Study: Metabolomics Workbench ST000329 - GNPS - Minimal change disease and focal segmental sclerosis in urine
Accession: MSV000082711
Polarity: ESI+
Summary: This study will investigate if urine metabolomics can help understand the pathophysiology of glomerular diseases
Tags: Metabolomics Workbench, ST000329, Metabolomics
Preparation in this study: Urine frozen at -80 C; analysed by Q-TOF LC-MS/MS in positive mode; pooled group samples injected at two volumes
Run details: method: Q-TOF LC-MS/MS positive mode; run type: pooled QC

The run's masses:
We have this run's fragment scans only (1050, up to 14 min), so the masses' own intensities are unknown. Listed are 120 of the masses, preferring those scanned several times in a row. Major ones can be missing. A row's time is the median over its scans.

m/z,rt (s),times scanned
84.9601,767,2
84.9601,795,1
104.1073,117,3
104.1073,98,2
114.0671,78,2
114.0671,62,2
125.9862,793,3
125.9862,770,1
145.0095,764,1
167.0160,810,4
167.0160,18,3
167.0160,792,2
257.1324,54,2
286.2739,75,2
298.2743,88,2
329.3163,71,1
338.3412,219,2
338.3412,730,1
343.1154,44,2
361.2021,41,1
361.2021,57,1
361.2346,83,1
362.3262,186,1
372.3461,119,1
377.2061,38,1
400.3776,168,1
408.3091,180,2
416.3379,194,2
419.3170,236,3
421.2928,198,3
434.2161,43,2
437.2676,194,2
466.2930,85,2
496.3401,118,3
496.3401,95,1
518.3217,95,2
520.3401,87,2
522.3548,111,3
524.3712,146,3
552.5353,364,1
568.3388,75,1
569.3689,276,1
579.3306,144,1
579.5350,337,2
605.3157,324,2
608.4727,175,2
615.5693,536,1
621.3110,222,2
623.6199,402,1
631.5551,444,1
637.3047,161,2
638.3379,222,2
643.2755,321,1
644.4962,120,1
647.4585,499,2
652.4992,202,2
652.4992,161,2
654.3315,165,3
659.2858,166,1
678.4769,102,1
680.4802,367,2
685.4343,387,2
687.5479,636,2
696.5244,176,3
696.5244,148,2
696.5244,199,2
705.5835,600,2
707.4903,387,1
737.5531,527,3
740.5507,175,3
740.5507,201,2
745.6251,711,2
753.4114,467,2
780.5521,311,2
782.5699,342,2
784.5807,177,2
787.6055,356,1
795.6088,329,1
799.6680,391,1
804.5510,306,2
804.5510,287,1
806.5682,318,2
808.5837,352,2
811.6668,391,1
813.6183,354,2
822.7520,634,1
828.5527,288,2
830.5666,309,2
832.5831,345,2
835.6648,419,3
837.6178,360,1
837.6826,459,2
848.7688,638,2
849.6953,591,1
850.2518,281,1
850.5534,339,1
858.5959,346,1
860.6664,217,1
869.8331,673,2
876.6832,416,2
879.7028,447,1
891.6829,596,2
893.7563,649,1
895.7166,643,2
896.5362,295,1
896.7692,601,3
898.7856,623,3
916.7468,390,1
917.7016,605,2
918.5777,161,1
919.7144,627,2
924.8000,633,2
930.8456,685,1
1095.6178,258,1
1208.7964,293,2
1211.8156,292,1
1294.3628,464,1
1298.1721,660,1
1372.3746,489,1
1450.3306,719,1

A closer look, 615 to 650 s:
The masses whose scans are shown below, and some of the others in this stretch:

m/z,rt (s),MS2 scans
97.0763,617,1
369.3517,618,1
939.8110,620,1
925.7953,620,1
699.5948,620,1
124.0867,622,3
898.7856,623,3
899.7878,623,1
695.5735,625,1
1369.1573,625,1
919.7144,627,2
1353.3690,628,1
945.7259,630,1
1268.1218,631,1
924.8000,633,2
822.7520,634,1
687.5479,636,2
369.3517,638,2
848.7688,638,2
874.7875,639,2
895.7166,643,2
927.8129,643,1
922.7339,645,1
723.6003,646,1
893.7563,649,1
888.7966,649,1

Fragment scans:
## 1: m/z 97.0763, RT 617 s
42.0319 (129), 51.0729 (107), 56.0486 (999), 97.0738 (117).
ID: Ion formula C5H9N2+; adduct and structure open.
Peaks:
56.0486 C3H6N+ (loss of C2H3N)

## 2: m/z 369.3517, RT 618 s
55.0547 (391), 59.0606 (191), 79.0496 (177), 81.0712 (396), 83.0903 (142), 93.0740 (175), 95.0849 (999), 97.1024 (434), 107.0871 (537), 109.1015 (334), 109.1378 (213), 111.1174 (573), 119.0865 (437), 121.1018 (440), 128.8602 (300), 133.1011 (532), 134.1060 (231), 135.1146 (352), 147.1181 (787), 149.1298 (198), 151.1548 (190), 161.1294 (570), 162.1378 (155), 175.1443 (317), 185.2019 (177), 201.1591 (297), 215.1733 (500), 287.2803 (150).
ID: Ion formula C27H45+; adduct and structure open. Much of the strong signal is not assigned to this ion.

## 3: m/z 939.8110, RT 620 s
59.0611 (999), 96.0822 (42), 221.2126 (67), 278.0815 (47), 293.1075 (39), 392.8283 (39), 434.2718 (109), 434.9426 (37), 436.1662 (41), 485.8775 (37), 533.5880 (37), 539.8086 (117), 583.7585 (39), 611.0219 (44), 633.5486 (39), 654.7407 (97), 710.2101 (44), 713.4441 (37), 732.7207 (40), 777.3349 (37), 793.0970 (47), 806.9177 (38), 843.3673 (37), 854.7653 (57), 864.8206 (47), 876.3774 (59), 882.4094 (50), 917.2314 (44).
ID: Ion formula C59H107N2O6+; adduct and structure open. Another ion of the same compound would help confirm this.
Peaks:
278.0815 C17H12NO3+
59.0611 C2H7N2+

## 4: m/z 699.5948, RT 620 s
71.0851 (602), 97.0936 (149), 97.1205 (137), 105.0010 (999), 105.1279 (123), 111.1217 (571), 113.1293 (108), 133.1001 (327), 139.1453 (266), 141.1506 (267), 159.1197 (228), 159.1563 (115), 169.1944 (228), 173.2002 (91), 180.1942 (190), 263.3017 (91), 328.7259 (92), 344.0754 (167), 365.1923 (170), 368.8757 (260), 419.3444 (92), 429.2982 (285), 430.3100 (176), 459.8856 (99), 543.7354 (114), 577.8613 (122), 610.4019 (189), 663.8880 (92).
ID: No confident formula. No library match.

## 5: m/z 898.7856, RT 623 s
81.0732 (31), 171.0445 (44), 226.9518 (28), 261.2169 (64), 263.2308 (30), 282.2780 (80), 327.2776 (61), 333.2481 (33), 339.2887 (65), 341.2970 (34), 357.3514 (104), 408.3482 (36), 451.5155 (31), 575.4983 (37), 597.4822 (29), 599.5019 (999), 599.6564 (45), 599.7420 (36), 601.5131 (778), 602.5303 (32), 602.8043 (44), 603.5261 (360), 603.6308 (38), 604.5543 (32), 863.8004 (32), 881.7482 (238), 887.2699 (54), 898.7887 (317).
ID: Ion formula C57H104NO6+; adduct and structure open. A better scan would help confirm this.

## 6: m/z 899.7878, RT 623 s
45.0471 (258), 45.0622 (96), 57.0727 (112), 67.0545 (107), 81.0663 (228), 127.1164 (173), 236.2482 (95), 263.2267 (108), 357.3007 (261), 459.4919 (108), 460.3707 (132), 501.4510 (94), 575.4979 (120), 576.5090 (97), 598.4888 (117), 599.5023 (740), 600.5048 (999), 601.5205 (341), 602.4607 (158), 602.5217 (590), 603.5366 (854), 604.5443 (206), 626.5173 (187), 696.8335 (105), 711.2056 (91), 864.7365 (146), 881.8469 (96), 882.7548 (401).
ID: Ion formula C57H104NO6+; adduct and structure open. What was isolated is the M+1 isotope of that ion.

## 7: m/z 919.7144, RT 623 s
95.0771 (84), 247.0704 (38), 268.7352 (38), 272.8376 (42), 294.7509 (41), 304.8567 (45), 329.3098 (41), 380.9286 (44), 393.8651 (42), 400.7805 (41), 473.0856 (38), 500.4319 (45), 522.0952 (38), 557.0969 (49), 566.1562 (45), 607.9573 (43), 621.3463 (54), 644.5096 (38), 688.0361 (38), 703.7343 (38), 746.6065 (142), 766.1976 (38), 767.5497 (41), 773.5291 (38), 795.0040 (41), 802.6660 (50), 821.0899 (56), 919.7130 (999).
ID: Tentative composition C57H100KO6+. Another ion of the same compound would help confirm this.

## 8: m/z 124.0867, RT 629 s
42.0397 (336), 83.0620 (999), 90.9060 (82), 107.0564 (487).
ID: Ion formula C6H10N3+; adduct and structure open. Much of the strong signal is not assigned to this ion.

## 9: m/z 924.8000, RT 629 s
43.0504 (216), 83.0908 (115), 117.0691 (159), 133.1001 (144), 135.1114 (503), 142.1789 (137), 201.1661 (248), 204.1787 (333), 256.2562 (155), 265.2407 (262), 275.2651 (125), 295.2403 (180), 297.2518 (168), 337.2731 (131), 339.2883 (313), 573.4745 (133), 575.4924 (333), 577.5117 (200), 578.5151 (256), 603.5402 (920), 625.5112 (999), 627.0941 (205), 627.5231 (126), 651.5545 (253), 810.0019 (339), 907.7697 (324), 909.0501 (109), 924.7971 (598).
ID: Ion formula C59H106NO6+; adduct and structure open.

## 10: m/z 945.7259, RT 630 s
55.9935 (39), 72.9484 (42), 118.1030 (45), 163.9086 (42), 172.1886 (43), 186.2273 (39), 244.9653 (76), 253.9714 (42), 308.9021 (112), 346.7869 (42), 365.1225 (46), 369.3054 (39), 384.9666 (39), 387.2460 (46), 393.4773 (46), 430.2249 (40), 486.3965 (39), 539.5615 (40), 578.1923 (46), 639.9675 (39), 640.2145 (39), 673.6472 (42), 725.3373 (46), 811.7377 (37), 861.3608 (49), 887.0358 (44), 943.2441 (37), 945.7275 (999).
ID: Tentative composition C59H102KO6+. Another ion of the same compound would help confirm this.

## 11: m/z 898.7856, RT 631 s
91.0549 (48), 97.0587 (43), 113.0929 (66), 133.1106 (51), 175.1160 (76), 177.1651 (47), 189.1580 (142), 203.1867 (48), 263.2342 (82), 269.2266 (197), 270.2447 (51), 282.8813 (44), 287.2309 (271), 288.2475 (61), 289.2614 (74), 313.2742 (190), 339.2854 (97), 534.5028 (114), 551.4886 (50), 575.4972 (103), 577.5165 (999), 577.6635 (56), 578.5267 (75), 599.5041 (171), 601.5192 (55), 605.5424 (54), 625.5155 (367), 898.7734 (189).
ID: Level 3: TG 54:5 | C57H100O6 | [M+NH4]+.
Peaks:
898.7734 C57H104NO6+ (precursor)
625.5155 C41H69O4+
601.5192 C39H69O4+
599.5041 C39H67O4+
578.5267 C40H68NO+
577.6635 C41H85+
577.5165 C37H69O4+
534.5028 C38H64N+
313.2742 C19H37O3+
269.2266 C20H29+

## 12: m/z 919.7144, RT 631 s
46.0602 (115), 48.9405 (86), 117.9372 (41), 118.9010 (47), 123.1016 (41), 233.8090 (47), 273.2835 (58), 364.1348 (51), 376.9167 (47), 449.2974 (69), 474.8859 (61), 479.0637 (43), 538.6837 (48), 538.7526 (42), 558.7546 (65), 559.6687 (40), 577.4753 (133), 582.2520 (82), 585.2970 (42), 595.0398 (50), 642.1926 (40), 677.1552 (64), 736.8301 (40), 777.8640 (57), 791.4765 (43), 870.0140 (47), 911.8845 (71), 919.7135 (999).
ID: Elutes with scan 11, and the two masses fit one molecule, C57H100O6, as [M+NH4]+ there and [M+K]+ here. The ion is then C57H100KO6+.

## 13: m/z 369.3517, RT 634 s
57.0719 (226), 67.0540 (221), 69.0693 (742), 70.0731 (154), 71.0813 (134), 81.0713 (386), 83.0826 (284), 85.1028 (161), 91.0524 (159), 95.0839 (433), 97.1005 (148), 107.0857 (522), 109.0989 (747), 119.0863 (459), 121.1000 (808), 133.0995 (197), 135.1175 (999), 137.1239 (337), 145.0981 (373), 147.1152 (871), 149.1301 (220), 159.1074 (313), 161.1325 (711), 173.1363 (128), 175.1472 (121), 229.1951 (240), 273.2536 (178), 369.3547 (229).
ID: Ion formula C27H45+; adduct and structure open. A better scan would help confirm this.

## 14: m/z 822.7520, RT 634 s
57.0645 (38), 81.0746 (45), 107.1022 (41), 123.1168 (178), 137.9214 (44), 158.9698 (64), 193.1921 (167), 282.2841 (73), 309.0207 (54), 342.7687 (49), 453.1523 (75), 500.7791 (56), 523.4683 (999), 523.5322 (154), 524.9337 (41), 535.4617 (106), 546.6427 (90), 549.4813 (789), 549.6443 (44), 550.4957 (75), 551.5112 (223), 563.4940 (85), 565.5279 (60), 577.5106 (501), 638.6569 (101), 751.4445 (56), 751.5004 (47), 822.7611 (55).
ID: Ion C51H100NO6+, likely [M+NH4]+ of C51H96O6; structure open.

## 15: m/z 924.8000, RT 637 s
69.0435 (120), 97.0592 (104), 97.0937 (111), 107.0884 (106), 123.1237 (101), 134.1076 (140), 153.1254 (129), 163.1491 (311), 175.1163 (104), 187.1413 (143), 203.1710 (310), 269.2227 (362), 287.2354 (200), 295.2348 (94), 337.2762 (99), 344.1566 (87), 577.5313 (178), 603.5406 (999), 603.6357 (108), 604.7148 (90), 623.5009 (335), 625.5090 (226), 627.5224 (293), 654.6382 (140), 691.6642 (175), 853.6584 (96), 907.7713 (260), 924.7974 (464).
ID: Ion formula C59H106NO6+; adduct and structure open. Class: Glycerolipids.
Peaks:
924.7974 C59H106NO6+ (precursor)
907.7713 C59H103O6+ (loss of NH3)
654.6382 C41H84NO4+
627.5224 C40H69NO4+•
623.5009 C41H67O4+
577.5313 C41H69O+
287.2354 C20H31O+
134.1076 C10H14+•

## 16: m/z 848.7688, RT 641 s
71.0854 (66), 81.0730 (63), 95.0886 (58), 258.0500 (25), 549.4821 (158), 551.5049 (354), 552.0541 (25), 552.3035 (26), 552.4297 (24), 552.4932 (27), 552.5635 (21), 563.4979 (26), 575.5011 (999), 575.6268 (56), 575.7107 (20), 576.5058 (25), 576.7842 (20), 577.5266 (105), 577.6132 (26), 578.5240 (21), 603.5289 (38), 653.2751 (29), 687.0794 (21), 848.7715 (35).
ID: triacylglycerol; TG 50:2; C53H98O6; [M+NH4]+.
Peaks:
848.7715 C53H102NO6+ (precursor)
575.5011 C37H67O4+
71.0854 C5H11+

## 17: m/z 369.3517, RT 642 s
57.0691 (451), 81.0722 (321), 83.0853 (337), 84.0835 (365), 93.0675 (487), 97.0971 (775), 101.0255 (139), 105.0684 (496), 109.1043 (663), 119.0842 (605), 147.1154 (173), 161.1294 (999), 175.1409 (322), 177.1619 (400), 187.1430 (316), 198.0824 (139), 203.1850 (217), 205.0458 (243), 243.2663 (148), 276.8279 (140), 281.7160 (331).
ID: Tentative composition C27H45+. Much of the strong signal is not assigned to this ion.

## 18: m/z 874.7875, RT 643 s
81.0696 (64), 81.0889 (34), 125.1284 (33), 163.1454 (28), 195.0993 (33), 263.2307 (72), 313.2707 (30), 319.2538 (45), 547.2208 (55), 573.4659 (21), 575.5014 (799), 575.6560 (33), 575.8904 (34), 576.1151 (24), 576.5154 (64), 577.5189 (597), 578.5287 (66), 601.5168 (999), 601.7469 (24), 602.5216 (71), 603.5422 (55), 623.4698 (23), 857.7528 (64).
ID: triacylglycerol; TG 52:3; C55H100O6; [M+NH4]+. Sum composition; the individual chains are not resolved.
Peaks:
857.7528 C55H101O6+ (loss of NH3)
601.5168 C39H69O4+
577.5189 C37H69O4+
576.5154 C33H70NO6+
575.5014 C37H67O4+
81.0696 C6H9+

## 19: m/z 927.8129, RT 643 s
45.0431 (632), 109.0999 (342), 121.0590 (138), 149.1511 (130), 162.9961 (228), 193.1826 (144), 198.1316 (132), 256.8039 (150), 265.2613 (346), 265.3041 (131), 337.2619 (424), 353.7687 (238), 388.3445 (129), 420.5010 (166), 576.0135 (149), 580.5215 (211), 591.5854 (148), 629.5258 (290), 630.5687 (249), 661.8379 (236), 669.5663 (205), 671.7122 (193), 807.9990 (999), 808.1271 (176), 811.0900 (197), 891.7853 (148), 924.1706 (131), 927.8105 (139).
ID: Precursor loses 2 H2O to 891.7853. No confident formula. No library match.

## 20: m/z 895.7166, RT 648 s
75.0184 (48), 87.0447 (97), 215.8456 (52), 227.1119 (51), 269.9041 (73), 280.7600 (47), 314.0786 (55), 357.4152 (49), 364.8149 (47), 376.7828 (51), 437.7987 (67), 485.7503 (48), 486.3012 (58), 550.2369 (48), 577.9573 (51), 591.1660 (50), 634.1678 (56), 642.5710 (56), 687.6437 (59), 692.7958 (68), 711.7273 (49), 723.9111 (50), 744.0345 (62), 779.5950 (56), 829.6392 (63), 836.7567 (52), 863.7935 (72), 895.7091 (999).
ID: Elutes with scan 18, and together they fit one molecule, C55H100O6, as [M+NH4]+ there and [M+K]+ here. The ion is then C55H100KO6+.

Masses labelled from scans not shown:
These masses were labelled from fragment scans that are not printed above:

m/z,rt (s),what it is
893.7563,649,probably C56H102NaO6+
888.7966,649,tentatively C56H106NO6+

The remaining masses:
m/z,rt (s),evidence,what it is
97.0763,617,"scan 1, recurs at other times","C5H9N2+ (perhaps background, or a peak's tail)"
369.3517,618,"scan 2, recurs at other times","probably C27H45+ (the spectrum may be mixed) (perhaps background, or a peak's tail)"
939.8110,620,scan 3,probably C59H107N2O6+
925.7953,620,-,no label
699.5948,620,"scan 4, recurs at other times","no label (perhaps background, or a peak's tail)"
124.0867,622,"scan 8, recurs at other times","probably C6H10N3+ (the spectrum may be mixed) (perhaps background, or a peak's tail)"
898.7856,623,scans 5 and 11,"TG 54:5, C57H100O6 [M+NH4]+"
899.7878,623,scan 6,perhaps an isotope peak of C57H104NO6+
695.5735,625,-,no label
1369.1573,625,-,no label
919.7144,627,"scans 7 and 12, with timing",probably [M+K]+ of the molecule that gives 898.7856 (TG 54:5)
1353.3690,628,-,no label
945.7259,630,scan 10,tentatively C59H102KO6+
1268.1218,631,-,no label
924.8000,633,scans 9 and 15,probably C59H106NO6+
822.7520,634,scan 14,probably C51H96O6 [M+NH4]+
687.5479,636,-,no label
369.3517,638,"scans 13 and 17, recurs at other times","probably C27H45+ (perhaps background, or a peak's tail)"
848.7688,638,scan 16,"TG 50:2, C53H98O6 [M+NH4]+"
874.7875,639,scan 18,"TG 52:3, C55H100O6 [M+NH4]+"
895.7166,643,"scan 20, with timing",probably [M+K]+ of the molecule that gives 874.7875 (TG 52:3)
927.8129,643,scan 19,no label
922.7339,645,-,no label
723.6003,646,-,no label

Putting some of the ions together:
- At 623 s, 2 masses probably come from one molecule, TG 54:5 (C57H100O6): 898.7856 [M+NH4]+ and 919.7144 [M+K]+.
- At 639 s, 2 masses probably come from one molecule, TG 52:3 (C55H100O6): 874.7875 [M+NH4]+ and 895.7166 [M+K]+.